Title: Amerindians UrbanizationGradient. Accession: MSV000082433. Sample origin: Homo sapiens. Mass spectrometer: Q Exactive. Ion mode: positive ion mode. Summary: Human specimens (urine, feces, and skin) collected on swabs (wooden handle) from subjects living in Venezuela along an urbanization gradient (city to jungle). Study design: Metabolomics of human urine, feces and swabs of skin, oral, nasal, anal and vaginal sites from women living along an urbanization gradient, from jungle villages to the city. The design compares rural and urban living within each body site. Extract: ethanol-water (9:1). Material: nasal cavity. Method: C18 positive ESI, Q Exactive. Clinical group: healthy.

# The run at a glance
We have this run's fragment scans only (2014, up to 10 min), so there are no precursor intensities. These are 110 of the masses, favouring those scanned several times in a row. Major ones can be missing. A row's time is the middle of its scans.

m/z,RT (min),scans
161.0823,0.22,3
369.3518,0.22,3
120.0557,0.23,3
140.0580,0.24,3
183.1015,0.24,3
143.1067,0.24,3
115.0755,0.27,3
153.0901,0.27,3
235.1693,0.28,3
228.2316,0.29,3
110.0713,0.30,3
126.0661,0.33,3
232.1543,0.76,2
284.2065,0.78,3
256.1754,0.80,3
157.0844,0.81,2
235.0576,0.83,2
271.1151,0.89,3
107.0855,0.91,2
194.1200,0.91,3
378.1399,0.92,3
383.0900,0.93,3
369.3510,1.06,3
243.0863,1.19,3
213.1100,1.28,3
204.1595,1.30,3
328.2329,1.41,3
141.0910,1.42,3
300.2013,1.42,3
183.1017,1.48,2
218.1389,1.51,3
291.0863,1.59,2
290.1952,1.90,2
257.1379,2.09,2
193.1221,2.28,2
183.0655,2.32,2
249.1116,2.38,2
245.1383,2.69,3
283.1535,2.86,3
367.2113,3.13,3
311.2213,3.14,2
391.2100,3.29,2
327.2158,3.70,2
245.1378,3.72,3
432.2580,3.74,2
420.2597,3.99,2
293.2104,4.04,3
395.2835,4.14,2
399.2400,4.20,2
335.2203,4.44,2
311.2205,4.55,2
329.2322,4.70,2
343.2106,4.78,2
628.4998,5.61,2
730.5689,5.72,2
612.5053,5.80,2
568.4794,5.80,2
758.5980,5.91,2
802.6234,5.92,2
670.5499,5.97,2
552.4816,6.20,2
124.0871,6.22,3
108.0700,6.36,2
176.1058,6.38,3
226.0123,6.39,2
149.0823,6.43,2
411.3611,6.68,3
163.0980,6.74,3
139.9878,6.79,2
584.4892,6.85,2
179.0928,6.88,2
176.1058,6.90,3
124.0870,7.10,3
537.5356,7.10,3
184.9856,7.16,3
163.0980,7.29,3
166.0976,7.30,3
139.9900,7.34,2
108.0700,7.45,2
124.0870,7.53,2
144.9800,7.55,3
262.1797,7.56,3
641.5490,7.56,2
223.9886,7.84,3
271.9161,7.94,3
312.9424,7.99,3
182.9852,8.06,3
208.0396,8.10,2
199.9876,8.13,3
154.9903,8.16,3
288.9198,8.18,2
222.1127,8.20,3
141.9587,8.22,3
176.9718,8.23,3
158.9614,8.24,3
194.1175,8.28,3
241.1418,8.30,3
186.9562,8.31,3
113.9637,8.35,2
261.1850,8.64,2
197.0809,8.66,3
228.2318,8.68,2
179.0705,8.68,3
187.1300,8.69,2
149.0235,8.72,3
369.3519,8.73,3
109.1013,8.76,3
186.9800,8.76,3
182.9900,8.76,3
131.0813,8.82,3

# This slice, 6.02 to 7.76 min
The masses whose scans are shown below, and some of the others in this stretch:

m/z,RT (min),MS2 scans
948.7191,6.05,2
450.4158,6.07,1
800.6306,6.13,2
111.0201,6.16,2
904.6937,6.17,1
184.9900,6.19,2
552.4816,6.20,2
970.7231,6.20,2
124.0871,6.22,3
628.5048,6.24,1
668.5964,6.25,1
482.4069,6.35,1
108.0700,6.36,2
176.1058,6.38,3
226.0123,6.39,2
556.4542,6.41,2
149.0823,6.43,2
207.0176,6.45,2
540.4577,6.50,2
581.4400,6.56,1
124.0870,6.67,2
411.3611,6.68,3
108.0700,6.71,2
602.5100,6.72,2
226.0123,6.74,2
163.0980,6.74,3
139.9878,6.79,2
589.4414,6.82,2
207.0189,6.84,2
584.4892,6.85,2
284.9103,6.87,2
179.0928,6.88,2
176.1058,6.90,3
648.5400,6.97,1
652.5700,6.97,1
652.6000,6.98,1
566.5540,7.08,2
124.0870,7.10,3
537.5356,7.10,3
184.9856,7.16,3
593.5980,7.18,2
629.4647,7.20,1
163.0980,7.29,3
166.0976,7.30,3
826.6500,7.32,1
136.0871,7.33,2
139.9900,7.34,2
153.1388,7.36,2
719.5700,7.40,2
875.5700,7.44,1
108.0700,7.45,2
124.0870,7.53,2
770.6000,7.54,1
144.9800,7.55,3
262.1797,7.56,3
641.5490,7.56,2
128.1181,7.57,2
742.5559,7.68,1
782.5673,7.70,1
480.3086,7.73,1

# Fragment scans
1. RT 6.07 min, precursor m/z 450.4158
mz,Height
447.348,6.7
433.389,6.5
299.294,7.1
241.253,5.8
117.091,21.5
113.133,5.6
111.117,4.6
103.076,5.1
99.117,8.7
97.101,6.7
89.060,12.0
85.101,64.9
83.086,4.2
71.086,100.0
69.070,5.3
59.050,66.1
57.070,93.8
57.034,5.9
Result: Likely formula C25H52O5 ([M+NH4]+, ion C25H56NO5+). (p = 0.93).
Possible structures for C25H52O5 [M+NH4]+ (probability):
  CCCCCCCCCCCCCOCC(C)OCC(C)OCC(C)OCC(C)O (in silico): 19%
  not listed: 81%
Annotated peaks:
  433.389 = C25H53O5+ loss of NH3
  241.253 = C16H33O+
  117.091 = C6H13O2+
  113.133 = C8H17+
  111.117 = C8H15+
  103.076 = C5H11O2+
  99.117 = C7H15+
  97.101 = C7H13+
  85.101 = C6H13+
  83.086 = C6H11+
  71.086 = C5H11+
  69.070 = C5H9+
  59.050 = C3H7O+
  57.070 = C4H9+
  57.034 = C3H5O+

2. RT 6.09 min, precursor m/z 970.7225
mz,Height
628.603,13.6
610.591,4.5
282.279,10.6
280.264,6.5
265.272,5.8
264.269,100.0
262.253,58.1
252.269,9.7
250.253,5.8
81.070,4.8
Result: Likely formula C54H99NO13 ([M+H]+, ion C54H100NO13+). (p = 0.97).
Annotated peaks:
  628.603 = C42H78NO2+
  610.591 = C42H76NO+
  282.279 = C18H36NO+
  280.264 = C18H34NO+
  264.269 = C18H34N+
  262.253 = C18H32N+
  252.269 = C17H34N+
  250.253 = C17H32N+
  81.070 = C6H9+

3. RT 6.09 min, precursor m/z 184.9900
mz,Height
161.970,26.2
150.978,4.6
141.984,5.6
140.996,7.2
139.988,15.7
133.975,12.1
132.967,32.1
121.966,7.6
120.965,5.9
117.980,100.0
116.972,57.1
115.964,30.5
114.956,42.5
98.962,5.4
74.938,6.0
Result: Reads as inorganic or metal-containing ion. (p = 0.80)

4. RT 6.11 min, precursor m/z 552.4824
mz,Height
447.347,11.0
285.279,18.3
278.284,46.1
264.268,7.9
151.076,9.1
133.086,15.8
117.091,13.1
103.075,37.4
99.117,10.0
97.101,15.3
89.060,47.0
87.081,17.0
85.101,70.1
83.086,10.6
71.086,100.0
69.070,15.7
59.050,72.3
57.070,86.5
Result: Best ion formula, uncertain: C30H66NO7+. (p = 0.81).
Annotated peaks:
  285.279 = C18H37O2+
  278.284 = C19H36N+
  264.268 = C18H34N+
  151.076 = C9H11O2+
  117.091 = C6H13O2+
  103.075 = C5H11O2+
  99.117 = C7H15+
  97.101 = C7H13+
  87.081 = C5H11O+
  85.101 = C6H13+
  83.086 = C6H11+
  71.086 = C5H11+
  69.070 = C5H9+
  59.050 = C3H7O+
  57.070 = C4H9+

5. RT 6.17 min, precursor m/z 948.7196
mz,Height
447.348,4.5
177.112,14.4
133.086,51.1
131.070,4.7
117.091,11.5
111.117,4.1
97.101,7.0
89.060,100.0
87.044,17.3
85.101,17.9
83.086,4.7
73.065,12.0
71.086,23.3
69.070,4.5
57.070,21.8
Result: Likely formula C48H98O16 ([M+NH4]+, ion C48H102NO16+). (p = 0.87).
Possible structures for C48H98O16 [M+NH4]+ (probability):
  CCCCCCCCCCCCCCCCCCOCCOCCOCCOCCOCCOCCOCCOCCOCCOCCOCCOCCOCCOCCOCCO: 48%
  not listed: 52%
Annotated peaks:
  447.348 = C28H47O4+
  177.112 = C8H17O4+
  133.086 = C6H13O3+
  131.070 = C6H11O3+
  117.091 = C6H13O2+
  111.117 = C8H15+
  97.101 = C7H13+
  89.060 = C4H9O2+
  87.044 = C4H7O2+
  85.101 = C6H13+
  83.086 = C6H11+
  73.065 = C4H9O+
  71.086 = C5H11+
  69.070 = C5H9+
  57.070 = C4H9+

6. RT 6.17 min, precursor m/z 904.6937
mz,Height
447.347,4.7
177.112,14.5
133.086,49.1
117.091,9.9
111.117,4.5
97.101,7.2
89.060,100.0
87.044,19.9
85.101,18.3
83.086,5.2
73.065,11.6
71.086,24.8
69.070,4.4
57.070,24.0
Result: Likely formula C46H94O15 ([M+NH4]+, ion C46H98NO15+). (p = 0.93). Likely class: Organooxygen compounds.
Possible structures for C46H94O15 [M+NH4]+ (probability):
  CCCCCCCCCCCCCCCCCCOCCOCCOCCOCCOCCOCCOCCOCCOCCOCCOCCOCCOCCOCCO: 49%
  not listed: 51%
Annotated peaks:
  447.347 = C28H47O4+
  177.112 = C8H17O4+
  133.086 = C6H13O3+
  117.091 = C6H13O2+
  111.117 = C8H15+
  97.101 = C7H13+
  89.060 = C4H9O2+
  87.044 = C4H7O2+
  85.101 = C6H13+
  83.086 = C6H11+
  73.065 = C4H9O+
  71.086 = C5H11+
  69.070 = C5H9+
  57.070 = C4H9+

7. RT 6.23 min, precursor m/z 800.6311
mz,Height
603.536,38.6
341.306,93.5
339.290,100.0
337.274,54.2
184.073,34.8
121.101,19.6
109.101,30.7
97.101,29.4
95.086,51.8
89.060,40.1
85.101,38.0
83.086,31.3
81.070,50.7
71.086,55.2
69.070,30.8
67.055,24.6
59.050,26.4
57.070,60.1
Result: Fragments with one fitting formula: 109.101 C8H13+, 97.101 C7H13+, 95.086 C7H11+, 89.060 C4H9O2+, 85.101 C6H13+, 83.086 C6H11+, 81.070 C6H9+, 71.086 C5H11+, 69.070 C5H9+, 67.055 C5H7+, 59.050 C3H7O+, 57.070 C4H9+. Possible markers: 89.060 (polyethylene glycol unit). Formula: undetermined. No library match.

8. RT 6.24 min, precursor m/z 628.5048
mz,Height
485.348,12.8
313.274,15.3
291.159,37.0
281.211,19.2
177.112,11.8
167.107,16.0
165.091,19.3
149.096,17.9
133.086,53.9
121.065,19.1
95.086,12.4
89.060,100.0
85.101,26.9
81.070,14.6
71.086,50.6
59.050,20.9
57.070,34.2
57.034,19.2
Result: Fragments with one fitting formula: 149.096 C10H13O+, 133.086 C6H13O3+, 121.065 C8H9O+, 95.086 C7H11+, 89.060 C4H9O2+, 85.101 C6H13+, 81.070 C6H9+, 71.086 C5H11+, 59.050 C3H7O+, 57.070 C4H9+, 57.034 C3H5O+. Possible markers: 133.086 (polyethylene glycol unit), 89.060 (polyethylene glycol unit). Formula: undetermined. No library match.

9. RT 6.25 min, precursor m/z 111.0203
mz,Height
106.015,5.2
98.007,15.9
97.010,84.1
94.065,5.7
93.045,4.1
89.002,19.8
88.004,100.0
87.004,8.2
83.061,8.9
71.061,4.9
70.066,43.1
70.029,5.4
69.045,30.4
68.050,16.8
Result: Formula: undetermined. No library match.

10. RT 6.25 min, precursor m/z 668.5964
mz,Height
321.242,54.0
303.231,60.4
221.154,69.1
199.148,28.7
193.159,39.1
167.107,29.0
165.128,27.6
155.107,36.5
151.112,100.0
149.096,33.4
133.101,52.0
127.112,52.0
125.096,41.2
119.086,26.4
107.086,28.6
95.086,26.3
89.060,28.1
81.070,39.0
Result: Formula candidates: C44H78NO3+, score 0.79. If C44H78NO3+: fragment formulas: 321.242 C20H33O3+, 303.231 C20H31O2+, 221.154 C14H21O2+, 199.148 C15H19+, 193.159 C13H21O+, 167.107 C10H15O2+, 165.128 C11H17O+, 155.107 C9H15O2+, 151.112 C10H15O+, 149.096 C10H13O+, 133.101 C10H13+, 127.112 C8H15O+, 119.086 C9H11+, 107.086 C8H11+, 95.086 C7H11+, 81.070 C6H9+. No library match.

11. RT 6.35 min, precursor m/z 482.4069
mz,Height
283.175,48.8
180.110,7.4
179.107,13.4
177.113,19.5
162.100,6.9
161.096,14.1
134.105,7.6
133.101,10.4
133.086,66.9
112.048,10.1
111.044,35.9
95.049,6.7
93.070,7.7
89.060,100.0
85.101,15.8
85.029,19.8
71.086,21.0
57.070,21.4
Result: Likely formula C25H52O7 ([M+NH4]+, ion C25H56NO7+). (p = 0.79).
Possible structures for C25H52O7 [M+NH4]+ (probability):
  CCCCCCCCCCCCCOCCOCCOCCOCCOCCOCCO: 13%
  CCCCCCCCCCCC(C)OCCOCCOCCOCCOCCOCCO (in silico): 7%
  not listed: 80%
Annotated peaks:
  283.175 = C12H27O7+
  179.107 = C11H15O2+
  161.096 = C11H13O+
  133.101 = C10H13+
  111.044 = C6H7O2+
  95.049 = C6H7O+
  93.070 = C7H9+
  85.101 = C6H13+
  85.029 = C4H5O2+
  71.086 = C5H11+
  57.070 = C4H9+

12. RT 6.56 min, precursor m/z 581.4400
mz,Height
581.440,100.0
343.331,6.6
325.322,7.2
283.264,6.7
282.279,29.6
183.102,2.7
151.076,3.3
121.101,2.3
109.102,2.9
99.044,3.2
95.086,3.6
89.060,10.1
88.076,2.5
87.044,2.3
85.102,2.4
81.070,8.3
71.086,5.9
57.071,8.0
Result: Best ion formula, uncertain: C32H62NaO7+. This ion alone may not settle the call. (p = 0.63).
Annotated peaks:
  581.440 = precursor
  283.264 = C18H35O2+
  183.102 = C10H15O3+
  151.076 = C9H11O2+
  109.102 = C8H13+
  99.044 = C5H7O2+
  95.086 = C7H11+
  87.044 = C4H7O2+
  85.102 = C6H13+
  81.070 = C6H9+
  71.086 = C5H11+
  57.071 = C4H9+

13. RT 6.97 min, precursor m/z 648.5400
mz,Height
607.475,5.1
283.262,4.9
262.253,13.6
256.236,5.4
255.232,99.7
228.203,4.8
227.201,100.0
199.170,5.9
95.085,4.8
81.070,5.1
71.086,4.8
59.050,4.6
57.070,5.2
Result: Formula candidates: C36H74NO8+, score 0.65. If C36H74NO8+: assigned product ions: 283.262 C18H35O2+, 262.253 C18H32N+, 255.232 C16H31O2+, 227.201 C14H27O2+, 199.170 C12H23O2+, 95.085 C7H11+, 81.070 C6H9+, 71.086 C5H11+, 59.050 C3H7O+, 57.070 C4H9+. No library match.

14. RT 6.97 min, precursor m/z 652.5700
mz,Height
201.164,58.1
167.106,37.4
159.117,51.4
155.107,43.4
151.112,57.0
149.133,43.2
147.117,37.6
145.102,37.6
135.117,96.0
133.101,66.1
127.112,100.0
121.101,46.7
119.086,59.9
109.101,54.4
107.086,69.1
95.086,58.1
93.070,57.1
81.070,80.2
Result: Fragments with one fitting formula: 159.117 C12H15+, 155.107 C9H15O2+, 151.112 C10H15O+, 149.133 C11H17+, 147.117 C11H15+, 145.102 C11H13+, 135.117 C10H15+, 133.101 C10H13+, 127.112 C8H15O+, 119.086 C9H11+, 109.101 C8H13+, 107.086 C8H11+, 95.086 C7H11+, 93.070 C7H9+, 81.070 C6H9+. Formula: undetermined. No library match.

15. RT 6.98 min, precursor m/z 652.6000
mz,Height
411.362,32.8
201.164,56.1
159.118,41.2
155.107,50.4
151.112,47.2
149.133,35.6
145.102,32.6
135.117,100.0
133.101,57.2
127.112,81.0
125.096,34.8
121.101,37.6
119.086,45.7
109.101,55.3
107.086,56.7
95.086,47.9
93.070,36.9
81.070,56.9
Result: Fragments with one fitting formula: 159.118 C12H15+, 155.107 C9H15O2+, 151.112 C10H15O+, 149.133 C11H17+, 145.102 C11H13+, 135.117 C10H15+, 133.101 C10H13+, 127.112 C8H15O+, 119.086 C9H11+, 109.101 C8H13+, 107.086 C8H11+, 95.086 C7H11+, 93.070 C7H9+, 81.070 C6H9+. Formula candidates: C44H78NO2+, score 0.41. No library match.

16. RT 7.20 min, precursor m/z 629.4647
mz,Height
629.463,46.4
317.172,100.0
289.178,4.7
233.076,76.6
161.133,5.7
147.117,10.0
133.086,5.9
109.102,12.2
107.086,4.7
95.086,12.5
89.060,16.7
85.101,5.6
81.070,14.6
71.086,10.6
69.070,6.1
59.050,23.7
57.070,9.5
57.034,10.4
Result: Fragments with one fitting formula: 161.133 C12H17+, 147.117 C11H15+, 109.102 C8H13+, 95.086 C7H11+, 89.060 C4H9O2+, 85.101 C6H13+, 81.070 C6H9+, 71.086 C5H11+, 69.070 C5H9+, 59.050 C3H7O+, 57.070 C4H9+, 57.034 C3H5O+. Possible markers: 89.060 (polyethylene glycol unit). Formula: undetermined. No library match.

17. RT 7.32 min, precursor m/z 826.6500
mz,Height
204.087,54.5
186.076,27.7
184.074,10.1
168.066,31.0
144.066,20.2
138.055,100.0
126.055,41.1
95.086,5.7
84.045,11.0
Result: Fragments with one fitting formula: 168.066 C8H10NO3+, 144.066 C6H10NO3+, 138.055 C7H8NO2+, 126.055 C6H8NO2+, 95.086 C7H11+, 84.045 C4H6NO+. Formula: undetermined. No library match.

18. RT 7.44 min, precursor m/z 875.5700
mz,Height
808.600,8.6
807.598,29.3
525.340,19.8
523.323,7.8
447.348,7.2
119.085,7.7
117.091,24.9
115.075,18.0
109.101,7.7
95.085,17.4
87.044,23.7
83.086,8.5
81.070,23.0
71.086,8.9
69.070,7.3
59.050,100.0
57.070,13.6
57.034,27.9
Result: Fragments with one fitting formula: 119.085 C9H11+, 117.091 C6H13O2+, 115.075 C6H11O2+, 109.101 C8H13+, 95.085 C7H11+, 87.044 C4H7O2+, 83.086 C6H11+, 81.070 C6H9+, 71.086 C5H11+, 69.070 C5H9+, 59.050 C3H7O+, 57.070 C4H9+, 57.034 C3H5O+. Formula: undetermined. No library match.

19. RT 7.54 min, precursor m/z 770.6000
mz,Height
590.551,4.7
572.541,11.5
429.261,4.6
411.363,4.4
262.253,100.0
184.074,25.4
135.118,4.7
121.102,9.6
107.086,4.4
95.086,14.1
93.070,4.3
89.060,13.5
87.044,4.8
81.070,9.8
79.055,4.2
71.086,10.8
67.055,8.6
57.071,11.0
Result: Fragments with one fitting formula: 95.086 C7H11+, 89.060 C4H9O2+, 81.070 C6H9+, 71.086 C5H11+, 67.055 C5H7+, 57.071 C4H9+. Formula: undetermined. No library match.

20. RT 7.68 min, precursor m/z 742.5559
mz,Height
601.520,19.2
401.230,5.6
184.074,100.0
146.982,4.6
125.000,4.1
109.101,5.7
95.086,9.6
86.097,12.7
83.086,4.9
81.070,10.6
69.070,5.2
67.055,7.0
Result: Formula candidates: C38H77N3NaO9+, score 0.55. Top candidate: [M+Na]+ of C38H77N3O9. If C38H77N3NaO9+: peaks explained: 109.101 C8H13+, 95.086 C7H11+, 86.097 C5H12N+, 83.086 C6H11+, 81.070 C6H9+, 69.070 C5H9+, 67.055 C5H7+. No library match.

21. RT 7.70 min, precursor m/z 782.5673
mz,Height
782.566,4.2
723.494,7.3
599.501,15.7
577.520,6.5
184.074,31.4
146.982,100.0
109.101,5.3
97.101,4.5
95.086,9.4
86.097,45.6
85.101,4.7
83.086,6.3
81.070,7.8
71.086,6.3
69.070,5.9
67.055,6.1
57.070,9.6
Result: Lipid PC 34:1 (C42H82NO8P, [M+Na]+); chains and positions are not fixed. (p = 0.93).
Annotated peaks:
  782.566 = precursor
  723.494 = C39H73NaO8P+ loss of C3H9N
  577.520 = C37H69O4+
  146.982 = C2H5NaO4P+
  109.101 = C8H13+
  97.101 = C7H13+
  95.086 = C7H11+
  86.097 = C5H12N+
  85.101 = C6H13+
  83.086 = C6H11+
  81.070 = C6H9+
  71.086 = C5H11+
  69.070 = C5H9+
  67.055 = C5H7+
  57.070 = C4H9+

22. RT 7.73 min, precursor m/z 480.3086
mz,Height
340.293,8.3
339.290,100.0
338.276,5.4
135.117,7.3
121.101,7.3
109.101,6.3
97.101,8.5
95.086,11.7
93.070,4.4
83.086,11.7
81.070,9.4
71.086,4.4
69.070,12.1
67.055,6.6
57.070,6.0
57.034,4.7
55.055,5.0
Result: LPE 18:1, C23H46NO7P, [M+H]+; lysophosphatidylethanolamine by its class-specific fragments.
Annotated peaks:
  339.290 = C21H39O3+
  135.117 = C10H15+
  109.101 = C8H13+
  97.101 = C7H13+
  95.086 = C7H11+
  93.070 = C7H9+
  83.086 = C6H11+
  81.070 = C6H9+
  71.086 = C5H11+
  69.070 = C5H9+
  67.055 = C5H7+
  57.070 = C4H9+
  57.034 = C3H5O+
  55.055 = C4H7+

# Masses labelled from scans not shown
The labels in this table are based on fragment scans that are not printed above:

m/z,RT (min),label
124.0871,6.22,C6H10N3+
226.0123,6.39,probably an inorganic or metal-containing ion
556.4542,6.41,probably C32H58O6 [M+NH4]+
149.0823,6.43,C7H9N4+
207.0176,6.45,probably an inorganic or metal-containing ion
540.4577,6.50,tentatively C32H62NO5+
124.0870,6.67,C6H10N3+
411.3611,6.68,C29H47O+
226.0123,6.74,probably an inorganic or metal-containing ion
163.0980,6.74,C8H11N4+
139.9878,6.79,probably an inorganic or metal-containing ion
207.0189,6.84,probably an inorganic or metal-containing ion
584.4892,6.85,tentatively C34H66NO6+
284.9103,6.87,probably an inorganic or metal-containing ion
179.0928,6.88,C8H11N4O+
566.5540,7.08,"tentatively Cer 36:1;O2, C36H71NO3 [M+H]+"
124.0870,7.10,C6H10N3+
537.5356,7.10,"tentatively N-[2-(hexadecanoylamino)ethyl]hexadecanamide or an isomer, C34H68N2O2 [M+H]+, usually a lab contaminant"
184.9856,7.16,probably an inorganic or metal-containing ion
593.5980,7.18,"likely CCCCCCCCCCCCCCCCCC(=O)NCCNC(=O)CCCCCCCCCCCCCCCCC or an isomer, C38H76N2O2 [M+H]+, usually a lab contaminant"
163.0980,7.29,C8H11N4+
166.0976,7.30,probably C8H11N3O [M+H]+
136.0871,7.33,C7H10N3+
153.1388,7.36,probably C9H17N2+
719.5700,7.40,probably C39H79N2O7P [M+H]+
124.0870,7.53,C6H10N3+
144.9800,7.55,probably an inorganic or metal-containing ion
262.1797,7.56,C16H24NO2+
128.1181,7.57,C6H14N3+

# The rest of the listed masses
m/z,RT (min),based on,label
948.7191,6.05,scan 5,probably C48H98O16 [M+NH4]+
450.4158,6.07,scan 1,probably C25H52O5 [M+NH4]+
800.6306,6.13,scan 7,unlabelled
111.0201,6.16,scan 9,unlabelled
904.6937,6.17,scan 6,probably C46H94O15 [M+NH4]+
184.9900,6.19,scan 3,probably an inorganic or metal-containing ion
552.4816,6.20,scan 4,tentatively C30H66NO7+
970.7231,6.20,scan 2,probably C54H99NO13 [M+H]+
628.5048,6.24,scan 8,unlabelled
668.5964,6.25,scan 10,unlabelled
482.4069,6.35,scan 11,probably C25H52O7 [M+NH4]+
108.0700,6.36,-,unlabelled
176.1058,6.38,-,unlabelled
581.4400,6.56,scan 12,tentatively C32H62NaO7+
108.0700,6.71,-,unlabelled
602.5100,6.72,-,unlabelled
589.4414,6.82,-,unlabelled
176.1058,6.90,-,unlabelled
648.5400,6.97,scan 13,unlabelled
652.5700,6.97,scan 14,unlabelled
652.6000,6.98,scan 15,unlabelled
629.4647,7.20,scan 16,unlabelled
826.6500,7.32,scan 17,unlabelled
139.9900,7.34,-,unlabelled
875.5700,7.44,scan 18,unlabelled
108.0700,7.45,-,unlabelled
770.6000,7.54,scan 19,unlabelled
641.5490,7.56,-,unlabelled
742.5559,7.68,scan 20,unlabelled
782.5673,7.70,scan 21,"PC 34:1, C42H82NO8P [M+Na]+"
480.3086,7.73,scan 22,"LPE 18:1, C23H46NO7P [M+H]+"